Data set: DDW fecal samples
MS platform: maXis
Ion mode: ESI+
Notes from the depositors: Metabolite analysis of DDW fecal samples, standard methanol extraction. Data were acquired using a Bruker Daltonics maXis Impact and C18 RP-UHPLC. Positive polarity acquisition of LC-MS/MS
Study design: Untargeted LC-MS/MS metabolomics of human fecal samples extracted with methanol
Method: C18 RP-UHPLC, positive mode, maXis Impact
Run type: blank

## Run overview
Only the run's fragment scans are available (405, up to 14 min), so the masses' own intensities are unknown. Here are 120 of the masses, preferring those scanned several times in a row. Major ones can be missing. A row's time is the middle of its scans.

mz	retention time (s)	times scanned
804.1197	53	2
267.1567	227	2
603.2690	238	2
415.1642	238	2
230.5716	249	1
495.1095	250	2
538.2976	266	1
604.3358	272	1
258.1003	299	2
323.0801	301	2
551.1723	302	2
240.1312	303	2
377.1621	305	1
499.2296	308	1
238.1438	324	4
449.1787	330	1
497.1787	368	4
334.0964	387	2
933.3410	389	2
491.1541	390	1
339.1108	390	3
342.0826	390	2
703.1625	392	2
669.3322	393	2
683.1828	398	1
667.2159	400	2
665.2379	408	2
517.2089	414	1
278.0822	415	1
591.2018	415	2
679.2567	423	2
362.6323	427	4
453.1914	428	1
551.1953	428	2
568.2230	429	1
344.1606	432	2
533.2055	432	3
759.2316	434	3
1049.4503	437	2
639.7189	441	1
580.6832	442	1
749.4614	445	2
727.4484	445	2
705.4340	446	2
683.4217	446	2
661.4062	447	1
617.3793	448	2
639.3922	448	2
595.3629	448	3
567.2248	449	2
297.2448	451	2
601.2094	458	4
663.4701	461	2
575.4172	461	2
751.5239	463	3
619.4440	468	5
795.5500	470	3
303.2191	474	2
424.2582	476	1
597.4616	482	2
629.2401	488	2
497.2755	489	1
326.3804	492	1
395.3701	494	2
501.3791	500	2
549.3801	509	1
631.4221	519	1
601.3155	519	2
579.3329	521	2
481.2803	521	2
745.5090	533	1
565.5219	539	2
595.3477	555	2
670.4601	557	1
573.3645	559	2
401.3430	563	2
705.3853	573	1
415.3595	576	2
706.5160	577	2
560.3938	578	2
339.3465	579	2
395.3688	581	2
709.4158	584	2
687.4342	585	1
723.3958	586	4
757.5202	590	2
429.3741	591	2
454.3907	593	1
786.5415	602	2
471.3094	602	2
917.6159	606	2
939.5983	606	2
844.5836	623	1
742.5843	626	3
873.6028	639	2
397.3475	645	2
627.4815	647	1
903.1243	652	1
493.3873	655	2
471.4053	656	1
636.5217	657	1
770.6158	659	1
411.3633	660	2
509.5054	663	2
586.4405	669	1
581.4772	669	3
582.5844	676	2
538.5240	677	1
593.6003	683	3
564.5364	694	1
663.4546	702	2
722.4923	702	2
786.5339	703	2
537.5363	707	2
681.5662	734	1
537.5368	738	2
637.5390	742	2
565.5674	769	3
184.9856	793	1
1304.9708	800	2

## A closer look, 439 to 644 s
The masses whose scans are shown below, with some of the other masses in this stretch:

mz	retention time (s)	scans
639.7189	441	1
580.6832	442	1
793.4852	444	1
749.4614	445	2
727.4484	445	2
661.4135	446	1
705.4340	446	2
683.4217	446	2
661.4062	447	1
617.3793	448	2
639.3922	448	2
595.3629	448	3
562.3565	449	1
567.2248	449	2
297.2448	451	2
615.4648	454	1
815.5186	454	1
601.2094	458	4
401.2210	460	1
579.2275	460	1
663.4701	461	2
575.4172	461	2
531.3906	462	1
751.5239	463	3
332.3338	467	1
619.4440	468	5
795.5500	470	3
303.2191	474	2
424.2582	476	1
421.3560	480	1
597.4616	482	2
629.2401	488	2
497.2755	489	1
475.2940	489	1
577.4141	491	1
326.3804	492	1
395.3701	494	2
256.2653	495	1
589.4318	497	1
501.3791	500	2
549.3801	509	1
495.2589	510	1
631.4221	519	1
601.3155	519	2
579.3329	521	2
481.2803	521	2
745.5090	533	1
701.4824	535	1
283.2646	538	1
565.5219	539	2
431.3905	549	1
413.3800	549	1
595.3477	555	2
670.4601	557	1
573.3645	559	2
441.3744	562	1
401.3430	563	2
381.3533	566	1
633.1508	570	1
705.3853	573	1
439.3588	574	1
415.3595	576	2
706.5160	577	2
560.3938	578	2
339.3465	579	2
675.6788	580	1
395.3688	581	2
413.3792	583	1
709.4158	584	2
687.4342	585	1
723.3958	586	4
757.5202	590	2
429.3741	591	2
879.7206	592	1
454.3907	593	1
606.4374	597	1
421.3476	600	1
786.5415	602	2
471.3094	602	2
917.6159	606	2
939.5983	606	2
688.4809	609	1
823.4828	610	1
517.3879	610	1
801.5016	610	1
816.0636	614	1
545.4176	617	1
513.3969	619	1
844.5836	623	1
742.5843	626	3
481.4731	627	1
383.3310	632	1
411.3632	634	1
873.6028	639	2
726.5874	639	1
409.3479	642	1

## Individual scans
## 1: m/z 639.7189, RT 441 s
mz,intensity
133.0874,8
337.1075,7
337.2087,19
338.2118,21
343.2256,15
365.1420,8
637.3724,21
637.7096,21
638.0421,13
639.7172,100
Unknown.

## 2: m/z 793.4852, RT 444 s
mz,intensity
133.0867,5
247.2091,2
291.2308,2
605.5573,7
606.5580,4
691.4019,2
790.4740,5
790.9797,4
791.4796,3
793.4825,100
Small ions: 133.0867 C6H13O3+.

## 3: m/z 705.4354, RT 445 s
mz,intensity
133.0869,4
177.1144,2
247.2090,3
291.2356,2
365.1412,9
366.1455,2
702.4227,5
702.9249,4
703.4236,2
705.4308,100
Small ions: 133.0869 C6H13O3+.

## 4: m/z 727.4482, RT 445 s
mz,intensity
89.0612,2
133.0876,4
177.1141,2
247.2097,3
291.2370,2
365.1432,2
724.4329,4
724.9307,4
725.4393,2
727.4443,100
No annotation.

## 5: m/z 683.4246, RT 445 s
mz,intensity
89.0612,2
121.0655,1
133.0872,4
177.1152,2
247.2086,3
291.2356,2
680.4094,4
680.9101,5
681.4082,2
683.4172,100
Small ions: 121.0655 C8H9O+.

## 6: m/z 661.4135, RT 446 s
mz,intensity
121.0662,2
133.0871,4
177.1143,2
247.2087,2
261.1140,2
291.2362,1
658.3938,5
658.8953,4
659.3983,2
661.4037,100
No annotation.

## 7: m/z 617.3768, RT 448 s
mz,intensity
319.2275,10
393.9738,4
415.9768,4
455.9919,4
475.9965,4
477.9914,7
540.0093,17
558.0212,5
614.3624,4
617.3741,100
No annotation.

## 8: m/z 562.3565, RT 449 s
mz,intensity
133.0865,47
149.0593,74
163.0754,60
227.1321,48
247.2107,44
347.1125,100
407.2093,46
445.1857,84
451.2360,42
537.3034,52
Small ions: 133.0865 C6H13O3+.

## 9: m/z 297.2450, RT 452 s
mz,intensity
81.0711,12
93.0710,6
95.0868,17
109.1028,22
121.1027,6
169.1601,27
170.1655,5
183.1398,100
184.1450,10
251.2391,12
Composition C18H33O3+; not identified further. A better scan would help confirm this.

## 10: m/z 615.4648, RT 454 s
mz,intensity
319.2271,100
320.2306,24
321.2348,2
Composition C36H64NaO6+; not identified further. (p = 0.96).
Fragment ions: 319.2271 = C20H31O3+

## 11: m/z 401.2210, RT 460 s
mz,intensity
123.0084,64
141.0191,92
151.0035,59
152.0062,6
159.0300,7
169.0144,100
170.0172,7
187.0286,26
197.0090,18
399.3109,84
Ion C20H33O8+, likely [M+H]+ of C20H32O8; structure open. (p = 0.87).
Fragment ions: 141.0191 = C6H5O4+; 197.0090 = C8H5O6+

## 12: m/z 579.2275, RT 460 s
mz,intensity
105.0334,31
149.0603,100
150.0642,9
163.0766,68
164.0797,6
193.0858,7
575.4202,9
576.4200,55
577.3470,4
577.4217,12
Best ion formula, uncertain: C32H35O10+. A better scan would help confirm this.

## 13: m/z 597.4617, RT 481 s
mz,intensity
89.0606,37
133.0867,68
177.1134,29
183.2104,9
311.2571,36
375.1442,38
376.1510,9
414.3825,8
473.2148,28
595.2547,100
Small ions: 133.0867 C6H13O3+, 89.0606 C4H9O2+.

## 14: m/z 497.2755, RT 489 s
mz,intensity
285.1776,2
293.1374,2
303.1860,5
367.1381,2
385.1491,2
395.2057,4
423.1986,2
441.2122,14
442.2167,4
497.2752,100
Ion C24H42NaO9+, likely [M+Na]+ of C24H42O9; structure open. Another ion of the same compound would help confirm this. (p = 0.86).
Fragment ions: 293.1374 = C14H22NaO5+; 367.1381 = C16H24NaO8+; 385.1491 = C16H26NaO9+; 423.1986 = C20H32NaO8+ loss of C4H10O; 441.2122 = C20H34NaO9+ loss of C4H8; 497.2752 = C24H42NaO9+ precursor

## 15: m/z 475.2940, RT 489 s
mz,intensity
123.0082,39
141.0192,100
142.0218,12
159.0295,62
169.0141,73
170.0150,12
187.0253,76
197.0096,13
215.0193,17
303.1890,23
Appears at about the same time as scan 14, and the two masses fit one molecule, C24H42O9, as [M+Na]+ there and [M+H]+ here. That would make the ion C24H43O9+.
Structure candidates for C24H42O9 [M+H]+, most likely first: CCCCOC(=O)CC(C(=O)OCCCC)C(C(=O)OCCCC)C(O)C(=O)OCCCC (in silico) (0.12); something else (0.88)
Fragment ions: 141.0192 = C6H5O4+; 159.0295 = C6H7O5+; 169.0141 = C7H5O5+; 215.0193 = C8H7O7+

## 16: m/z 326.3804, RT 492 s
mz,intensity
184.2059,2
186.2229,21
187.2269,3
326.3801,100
[M]+ of C22H48N: Didecyl-dimethylammonium, CCCCCCCCCC[N+](C)(C)CCCCCCCCCC, or an isomer much like it. (p = 0.96).
Fragment ions: 184.2059 = C12H26N+; 186.2229 = C12H28N+; 326.3801 = C22H48N+ precursor

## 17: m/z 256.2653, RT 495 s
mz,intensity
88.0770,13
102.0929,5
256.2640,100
Best ion formula, uncertain: C16H34NO+. A better scan would help confirm this.

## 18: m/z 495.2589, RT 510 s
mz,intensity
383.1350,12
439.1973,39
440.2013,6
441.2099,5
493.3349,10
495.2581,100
Losses from the precursor: C4H8 to 439.1973. Tentative formulas, best first: C26H39O9+, score 0.26.

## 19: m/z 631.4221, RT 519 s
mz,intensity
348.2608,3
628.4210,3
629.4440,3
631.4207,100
Best ion formula, uncertain: C35H60NaO8+. Another ion of the same compound would help confirm this.

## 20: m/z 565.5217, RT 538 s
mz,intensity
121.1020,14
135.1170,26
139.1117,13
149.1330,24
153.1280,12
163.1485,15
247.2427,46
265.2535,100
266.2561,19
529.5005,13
Composition C36H69O4+; not identified further. (p = 1.00).
Fragment ions: 121.1020 = C9H13+; 135.1170 = C10H15+; 139.1117 = C9H15O+; 149.1330 = C11H17+; 153.1280 = C10H17O+; 163.1485 = C12H19+; 247.2427 = C18H31+; 265.2535 = C18H33O+; 529.5005 = C36H65O2+ loss of 2 H2O

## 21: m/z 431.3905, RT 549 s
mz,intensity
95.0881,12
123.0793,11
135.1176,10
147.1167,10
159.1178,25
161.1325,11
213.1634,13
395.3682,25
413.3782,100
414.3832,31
Ion C29H51O2+, likely [M+H]+ of C29H50O2; structure open. (p = 0.86).
Structure candidates for C29H50O2 [M+H]+, most likely first: Stigmast-4-ene-3,6-diol, CCC(CCC(C)C1CCC2C3CC(O)C4=CC(O)CCC4(C)C3CCC12C)C(C)C (0.22); CCC(CCC(C)C1CCC2C3C=CC4(O)CC(O)CCC4(C)C3CCC12C)C(C)C (0.07); CCC(CCC(C)C1CCC2C3CC4OC45CC(O)CCC5(C)C3CCC12C)C(C)C (0.04); CC(C)CCCC(C)C1CCC2C3CC=C4C(C)(C)C(O)C(O)CC4(C)C3CCC12C (0.03); something else (0.64)
Fragment ions: 135.1176 = C10H15+; 147.1167 = C11H15+; 159.1178 = C12H15+; 161.1325 = C12H17+; 213.1634 = C16H21+; 395.3682 = C29H47+ loss of 2 H2O; 413.3782 = C29H49O+ loss of H2O

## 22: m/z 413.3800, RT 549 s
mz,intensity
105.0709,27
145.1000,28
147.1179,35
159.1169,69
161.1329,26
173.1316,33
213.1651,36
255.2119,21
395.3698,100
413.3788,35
Appears at about the same time as scan 21, and together they fit one molecule, C29H50O2, as [M+H]+ there and [M+H-H2O]+ here. So this ion is probably C29H49O+.
Fragment ions: 105.0709 = C8H9+; 147.1179 = C11H15+; 159.1169 = C12H15+; 161.1329 = C12H17+; 173.1316 = C13H17+; 213.1651 = C16H21+; 255.2119 = C19H27+; 395.3698 = C29H47+ loss of H2O; 413.3788 = C29H49O+ precursor

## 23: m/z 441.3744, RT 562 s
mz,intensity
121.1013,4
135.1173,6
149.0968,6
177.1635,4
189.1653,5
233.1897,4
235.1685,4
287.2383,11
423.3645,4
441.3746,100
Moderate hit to 11-oxo-alpha-amyrin, C12(C)CCC(C)C(C)C1C1=CC(=O)C3C4(C)CCC(O)C(C)(C)C4CCC3(C)C1(C)CC2; C30H48O2 as [M+H]+. The formula is firmer than the structure.
Fragment ions: 121.1013 = C9H13+; 135.1173 = C10H15+; 149.0968 = C10H13O+; 177.1635 = C13H21+; 233.1897 = C16H25O+; 235.1685 = C15H23O2+; 287.2383 = C20H31O+; 423.3645 = C30H47O+ loss of H2O; 441.3746 = C30H49O2+ precursor

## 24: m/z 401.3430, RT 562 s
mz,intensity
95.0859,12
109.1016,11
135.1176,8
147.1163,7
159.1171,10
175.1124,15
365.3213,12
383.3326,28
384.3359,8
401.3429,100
[M+H]+ of C27H44O2. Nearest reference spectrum 7-Oxocholesterol, CC(C)CCCC(C)C1CCC2C3C(=O)C=C4CC(O)CCC4(C)C3CCC12C; the fit is partial, so an isomer is as likely.
Fragment ions: 95.0859 = C7H11+; 109.1016 = C8H13+; 135.1176 = C10H15+; 147.1163 = C11H15+; 159.1171 = C12H15+; 175.1124 = C12H15O+; 365.3213 = C27H41+ loss of 2 H2O; 383.3326 = C27H43O+ loss of H2O; 401.3429 = C27H45O2+ precursor

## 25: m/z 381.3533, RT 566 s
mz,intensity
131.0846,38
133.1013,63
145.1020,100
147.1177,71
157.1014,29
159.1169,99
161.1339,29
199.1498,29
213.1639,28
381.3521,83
Composition C28H45+; not identified further. (p = 0.97).
Fragment ions: 131.0846 = C10H11+; 133.1013 = C10H13+; 145.1020 = C11H13+; 147.1177 = C11H15+; 157.1014 = C12H13+; 159.1169 = C12H15+; 213.1639 = C16H21+; 381.3521 = C28H45+ precursor

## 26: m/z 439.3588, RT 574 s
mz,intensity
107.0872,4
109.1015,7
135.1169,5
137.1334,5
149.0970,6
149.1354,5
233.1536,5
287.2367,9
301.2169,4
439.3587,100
Ion C30H47O2+, likely [M+H]+ of C30H46O2; structure open. (p = 0.84).
Structure candidates for C30H46O2 [M+H]+, most likely first: CC1CCC2(C)CCC3(C)C(=CC(=O)C4C5(C)CCC(=O)C(C)(C)C5CCC43C)C2C1C (0.05); Olean-12-ene-3,11-dione, CC1(C)CCC2(C)CCC3(C)C(=CC(=O)C4C5(C)CCC(=O)C(C)(C)C5CCC43C)C2C1 (0.05); something else (0.90)
Fragment ions: 109.1015 = C8H13+; 135.1169 = C10H15+; 137.1334 = C10H17+; 149.0970 = C10H13O+; 233.1536 = C15H21O2+; 287.2367 = C20H31O+; 301.2169 = C20H29O2+; 439.3587 = C30H47O2+ precursor

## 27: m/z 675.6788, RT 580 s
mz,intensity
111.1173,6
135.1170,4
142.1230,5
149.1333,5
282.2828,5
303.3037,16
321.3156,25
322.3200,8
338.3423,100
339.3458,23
Composition C44H87N2O2+; not identified further. (p = 0.99).
Fragment ions: 111.1173 = C8H15+; 135.1170 = C10H15+; 142.1230 = C8H16NO+; 149.1333 = C11H17+; 303.3037 = C22H39+; 321.3156 = C22H41O+; 338.3423 = C22H44NO+

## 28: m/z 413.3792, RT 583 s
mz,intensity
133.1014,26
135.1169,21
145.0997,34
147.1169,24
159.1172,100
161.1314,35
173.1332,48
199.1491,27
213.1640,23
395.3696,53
Composition C29H49O+; not identified further. (p = 0.99).
Fragment ions: 133.1014 = C10H13+; 135.1169 = C10H15+; 147.1169 = C11H15+; 159.1172 = C12H15+; 161.1314 = C12H17+; 173.1332 = C13H17+; 199.1491 = C15H19+; 213.1640 = C16H21+; 395.3696 = C29H47+ loss of H2O

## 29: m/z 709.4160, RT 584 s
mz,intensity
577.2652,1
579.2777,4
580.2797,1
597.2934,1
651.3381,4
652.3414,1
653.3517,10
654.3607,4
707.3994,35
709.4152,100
Formula only (level 4): C41H50F2N8O, [M+H]+.
Fragment ions: 579.2777 = C33H33F2N8+; 651.3381 = C37H41F2N8O+ loss of C4H10; 653.3517 = C37H43F2N8O+ loss of C4H8; 654.3607 = C37H44F2N8O+•; 709.4152 = C41H51F2N8O+ precursor

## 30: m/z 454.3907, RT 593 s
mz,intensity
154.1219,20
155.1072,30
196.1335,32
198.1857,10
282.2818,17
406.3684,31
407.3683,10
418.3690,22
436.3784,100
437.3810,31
Composition C27H52NO4+; not identified further. (p = 1.00).
Fragment ions: 154.1219 = C9H16NO+; 155.1072 = C9H15O2+; 196.1335 = C11H18NO2+; 198.1857 = C12H24NO+; 406.3684 = C26H48NO2+ loss of CH4O2; 418.3690 = C27H48NO2+ loss of 2 H2O; 436.3784 = C27H50NO3+ loss of H2O

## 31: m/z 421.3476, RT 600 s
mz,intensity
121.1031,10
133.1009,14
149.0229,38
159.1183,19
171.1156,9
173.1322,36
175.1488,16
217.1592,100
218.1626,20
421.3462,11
Composition C30H45O+; not identified further. (p = 0.98).
Fragment ions: 133.1009 = C10H13+; 173.1322 = C13H17+; 175.1488 = C13H19+; 217.1592 = C15H21O+; 421.3462 = C30H45O+ precursor

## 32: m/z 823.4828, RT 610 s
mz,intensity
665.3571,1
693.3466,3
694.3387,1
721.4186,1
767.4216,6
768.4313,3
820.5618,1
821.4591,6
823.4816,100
Best ion formula, uncertain: C42H72NaO14+. A better scan would help confirm this. (p = 0.88).
Fragment ions: 693.3466 = C34H54NaO13+; 721.4186 = C39H61O12+; 767.4216 = C38H64NaO14+ loss of C4H8; 768.4313 = C38H65NaO14+•; 823.4816 = C42H72NaO14+ precursor

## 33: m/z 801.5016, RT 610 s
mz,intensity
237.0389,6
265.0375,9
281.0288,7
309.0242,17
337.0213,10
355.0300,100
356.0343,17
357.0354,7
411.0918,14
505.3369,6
Best ion formula, uncertain: C42H73O14+. Another ion of the same compound would help confirm this. (p = 0.82).
Fragment ions: 237.0389 = C11H9O6+; 281.0288 = C12H9O8+; 309.0242 = C13H9O9+; 337.0213 = C14H9O10+; 355.0300 = C14H11O11+; 411.0918 = C18H19O11+; 505.3369 = C26H49O9+

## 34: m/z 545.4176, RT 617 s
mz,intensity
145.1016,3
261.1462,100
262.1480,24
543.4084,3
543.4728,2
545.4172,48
Ion C32H58NaO5+, likely [M+Na]+ of C32H58O5; structure open. (p = 0.88).
Structure candidates for C32H58O5 [M+Na]+, most likely first: CCCCCCCCCCCCCCCCCC(=O)OC1CCC(C)C23OC(C)C(CC(O)C12C)C3O (in silico) (0.04); CCCCCCCCCCCCCCCCCC(=O)OC1CCC(O)C2CC(=O)OC(C)CCCCC12 (in silico) (0.03); CCCCCCCCCCCCCCCCCOC1OC2OC3(C)CCC4C(C)CCC(C1C)C24OO3 (in silico) (0.03); something else (0.90)
Fragment ions: 261.1462 = C14H22NaO3+; 545.4172 = C32H58NaO5+ precursor

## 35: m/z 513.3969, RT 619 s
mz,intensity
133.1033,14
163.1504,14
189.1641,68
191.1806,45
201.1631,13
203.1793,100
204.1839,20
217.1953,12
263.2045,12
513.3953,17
Composition C33H53O4+; not identified further. (p = 1.00). Class: Prenol lipids.
Fragment ions: 189.1641 = C14H21+; 191.1806 = C14H23+; 201.1631 = C15H21+; 203.1793 = C15H23+; 217.1953 = C16H25+; 513.3953 = C33H53O4+ precursor

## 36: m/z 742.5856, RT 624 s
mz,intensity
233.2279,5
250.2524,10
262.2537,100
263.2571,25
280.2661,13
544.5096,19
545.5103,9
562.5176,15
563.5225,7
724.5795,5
Ion C42H80NO9+, likely [M+H]+ of C42H79NO9; structure open. (p = 1.00).
Fragment ions: 233.2279 = C17H29+; 250.2524 = C17H32N+; 262.2537 = C18H32N+; 544.5096 = C36H66NO2+; 562.5176 = C36H68NO3+

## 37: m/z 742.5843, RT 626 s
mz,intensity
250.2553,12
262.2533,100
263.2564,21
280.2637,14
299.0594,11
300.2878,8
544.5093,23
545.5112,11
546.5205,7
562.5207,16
Ion C42H80NO9+, likely [M+H]+ of C42H79NO9; structure open. (p = 0.97).
Fragment ions: 262.2533 = C18H32N+; 280.2637 = C18H34NO+; 300.2878 = C18H38NO2+; 544.5093 = C36H66NO2+; 562.5207 = C36H68NO3+

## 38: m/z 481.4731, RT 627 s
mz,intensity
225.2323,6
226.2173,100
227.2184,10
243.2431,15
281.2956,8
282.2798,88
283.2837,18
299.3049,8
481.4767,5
Ion C30H61N2O2+, likely [M+H]+ of C30H60N2O2; structure open. (p = 0.97).
Structure candidates for C30H60N2O2 [M+H]+, most likely first: CCCCCCCCCCCCCCCC(=O)NCCNC(=O)CCCCCCCCCCC (in silico) (0.18); something else (0.82)
Fragment ions: 225.2323 = C14H29N2+; 226.2173 = C14H28NO+; 243.2431 = C14H31N2O+; 281.2956 = C18H37N2+; 282.2798 = C18H36NO+; 299.3049 = C18H39N2O+; 481.4767 = C30H61N2O2+ precursor

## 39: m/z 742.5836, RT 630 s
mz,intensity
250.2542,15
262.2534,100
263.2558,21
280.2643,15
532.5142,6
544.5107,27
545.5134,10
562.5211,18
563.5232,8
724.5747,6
Ion C42H80NO9+, likely [M+H]+ of C42H79NO9; structure open. (p = 0.99).
Fragment ions: 250.2542 = C17H32N+; 262.2534 = C18H32N+; 280.2643 = C18H34NO+; 544.5107 = C36H66NO2+; 562.5211 = C36H68NO3+; 724.5747 = C42H78NO8+ loss of H2O

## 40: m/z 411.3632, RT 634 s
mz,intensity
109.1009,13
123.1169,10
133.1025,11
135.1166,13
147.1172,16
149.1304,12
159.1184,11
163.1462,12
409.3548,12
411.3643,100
Composition C29H47O+; not identified further. (p = 0.99).
Structure candidates for C29H46O [M+H]+, most likely first: C=C(CCC(C)C1CC1C)C1CCC2C3CC=C4CC(O)CCC4(C)C3CCC12C (0.07); C=CC(=CCC(C)C1CCC2C3CC=C4CC(O)CCC4(C)C3CCC12C)C(C)C (in silico) (0.05); isocalysterol, CC1=C(CC(C)C2CCC3C4CC=C5CC(O)CCC5(C)C4CCC23C)C1C(C)C (0.04); C=C(C(C)C)C1CC1C(C)C1CCC2C3CC=C4CC(O)CCC4(C)C3CCC12C (0.04); something else (0.80)
Fragment ions: 109.1009 = C8H13+; 123.1169 = C9H15+; 135.1166 = C10H15+; 147.1172 = C11H15+; 411.3643 = C29H47O+ precursor

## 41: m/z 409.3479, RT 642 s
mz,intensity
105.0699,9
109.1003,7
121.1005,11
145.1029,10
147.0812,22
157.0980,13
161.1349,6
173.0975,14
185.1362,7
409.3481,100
Best ion formula, uncertain: C29H45O+. Another ion of the same compound would help confirm this.

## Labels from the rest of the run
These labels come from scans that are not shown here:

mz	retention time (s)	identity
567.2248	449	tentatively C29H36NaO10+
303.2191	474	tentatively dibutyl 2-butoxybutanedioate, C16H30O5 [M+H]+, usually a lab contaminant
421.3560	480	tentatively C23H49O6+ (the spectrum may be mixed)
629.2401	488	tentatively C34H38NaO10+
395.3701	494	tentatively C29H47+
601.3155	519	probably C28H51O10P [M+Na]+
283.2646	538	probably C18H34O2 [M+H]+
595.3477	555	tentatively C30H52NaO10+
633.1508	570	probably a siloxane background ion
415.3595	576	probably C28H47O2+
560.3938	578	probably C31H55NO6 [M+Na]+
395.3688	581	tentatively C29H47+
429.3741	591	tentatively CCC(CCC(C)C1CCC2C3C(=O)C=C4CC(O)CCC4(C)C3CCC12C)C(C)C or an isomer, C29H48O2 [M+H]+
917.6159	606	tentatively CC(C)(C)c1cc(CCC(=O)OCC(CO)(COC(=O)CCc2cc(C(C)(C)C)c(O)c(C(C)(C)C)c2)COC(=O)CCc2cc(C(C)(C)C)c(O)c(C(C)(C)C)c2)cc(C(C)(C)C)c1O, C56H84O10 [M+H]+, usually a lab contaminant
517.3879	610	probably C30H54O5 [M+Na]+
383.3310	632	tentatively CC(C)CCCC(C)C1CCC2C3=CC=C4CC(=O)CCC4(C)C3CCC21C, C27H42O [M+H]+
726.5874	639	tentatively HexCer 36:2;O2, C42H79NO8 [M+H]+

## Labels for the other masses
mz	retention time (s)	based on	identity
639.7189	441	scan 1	not assigned
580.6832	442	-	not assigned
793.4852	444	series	probably a PEG-type polymer or detergent, one of a series 44.026 Da apart in neutral mass
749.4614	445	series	probably a PEG-type polymer or detergent, one of a series 44.026 Da apart in neutral mass
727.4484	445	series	probably a PEG-type polymer or detergent, one of a series 44.026 Da apart in neutral mass
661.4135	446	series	probably a PEG-type polymer or detergent, one of a series 44.026 Da apart in neutral mass
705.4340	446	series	probably a PEG-type polymer or detergent, one of a series 44.026 Da apart in neutral mass
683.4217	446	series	probably a PEG-type polymer or detergent, one of a series 44.026 Da apart in neutral mass
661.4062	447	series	probably a PEG-type polymer or detergent, one of a series 44.026 Da apart in neutral mass
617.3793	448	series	probably a PEG-type polymer or detergent, one of a series 44.026 Da apart in neutral mass
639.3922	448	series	probably a PEG-type polymer or detergent, one of a series 44.026 Da apart in neutral mass
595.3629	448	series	probably a PEG-type polymer or detergent, one of a series 44.026 Da apart in neutral mass
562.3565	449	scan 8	not assigned
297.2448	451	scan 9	probably C18H33O3+
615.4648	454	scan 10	C36H64NaO6+
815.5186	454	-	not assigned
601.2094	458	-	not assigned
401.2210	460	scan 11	probably C20H32O8 [M+H]+
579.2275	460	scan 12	tentatively C32H35O10+
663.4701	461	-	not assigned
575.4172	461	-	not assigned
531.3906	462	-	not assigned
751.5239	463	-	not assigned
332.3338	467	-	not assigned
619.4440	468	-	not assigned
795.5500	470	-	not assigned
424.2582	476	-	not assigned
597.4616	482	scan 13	not assigned
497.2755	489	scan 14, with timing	probably [M+Na]+ of the molecule that gives 475.2940 (C24H42O9)
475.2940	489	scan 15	probably C24H42O9 [M+H]+
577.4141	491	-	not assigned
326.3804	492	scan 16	Didecyl-dimethylammonium or an isomer, C22H48N [M]+, usually a lab contaminant
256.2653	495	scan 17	tentatively C16H34NO+
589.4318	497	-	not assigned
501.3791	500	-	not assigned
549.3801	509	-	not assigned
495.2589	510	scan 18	not assigned
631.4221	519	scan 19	tentatively C35H60NaO8+
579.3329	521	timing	probably [M+H]+ of the molecule that gives 601.3155 (C28H51O10P)
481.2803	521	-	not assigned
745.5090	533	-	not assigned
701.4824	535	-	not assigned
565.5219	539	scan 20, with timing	probably [2M+H]+ of the molecule that gives 283.2646 (C18H34O2)
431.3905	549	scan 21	probably C29H50O2 [M+H]+
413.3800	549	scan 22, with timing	probably [M+H-H2O]+ of the molecule that gives 431.3905 (C29H50O2)
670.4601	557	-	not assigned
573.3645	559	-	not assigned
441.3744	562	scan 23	tentatively 11-oxo-alpha-amyrin or an isomer, C30H48O2 [M+H]+
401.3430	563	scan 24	tentatively 7-Oxocholesterol or an isomer, C27H44O2 [M+H]+
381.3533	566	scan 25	C28H45+
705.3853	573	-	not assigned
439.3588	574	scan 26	probably C30H46O2 [M+H]+
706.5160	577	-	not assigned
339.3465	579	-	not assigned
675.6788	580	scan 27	C44H87N2O2+
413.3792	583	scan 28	C29H49O+
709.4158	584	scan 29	probably C41H50F2N8O [M+H]+
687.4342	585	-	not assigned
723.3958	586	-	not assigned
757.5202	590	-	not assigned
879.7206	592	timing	probably [2M+Na]+ of the molecule that gives 429.3741 (C29H48O2)
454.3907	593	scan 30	C27H52NO4+
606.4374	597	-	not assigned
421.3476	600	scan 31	C30H45O+
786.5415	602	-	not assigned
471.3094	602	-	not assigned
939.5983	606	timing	probably [M+Na]+ of the molecule that gives 917.6159 (C56H84O10), usually a lab contaminant
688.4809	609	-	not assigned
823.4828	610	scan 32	tentatively C42H72NaO14+
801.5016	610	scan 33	tentatively C42H73O14+
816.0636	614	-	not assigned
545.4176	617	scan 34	probably C32H58O5 [M+Na]+
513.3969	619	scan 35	C33H53O4+
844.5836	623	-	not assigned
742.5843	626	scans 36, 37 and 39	probably C42H79NO9 [M+H]+
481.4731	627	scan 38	probably C30H60N2O2 [M+H]+
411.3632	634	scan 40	C29H47O+
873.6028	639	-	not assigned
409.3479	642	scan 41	tentatively C29H45O+

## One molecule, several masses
- At 489 s, 2 masses probably come from one molecule, C24H42O9: 475.2940 [M+H]+ and 497.2755 [M+Na]+.
- At 519 s, 2 masses probably come from one molecule, C28H51O10P: 601.3155 [M+Na]+ and 579.3329 [M+H]+.
- At 538 s, 2 masses probably come from one molecule, C18H34O2: 283.2646 [M+H]+ and 565.5219 [2M+H]+.
- At 549 s, 2 masses probably come from one molecule, C29H50O2: 431.3905 [M+H]+ and 413.3800 [M+H-H2O]+.
- At 591 s, 2 masses probably come from one molecule, tentatively CCC(CCC(C)C1CCC2C3C(=O)C=C4CC(O)CCC4(C)C3CCC12C)C(C)C or an isomer (C29H48O2): 429.3741 [M+H]+ and 879.7206 [2M+Na]+.
- At 606 s, 2 masses probably come from one molecule, tentatively CC(C)(C)c1cc(CCC(=O)OCC(CO)(COC(=O)CCc2cc(C(C)(C)C)c(O)c(C(C)(C)C)c2)COC(=O)CCc2cc(C(C)(C)C)c(O)c(C(C)(C)C)c2)cc(C(C)(C)C)c1O (C56H84O10), usually a lab contaminant: 917.6159 [M+H]+ and 939.5983 [M+Na]+.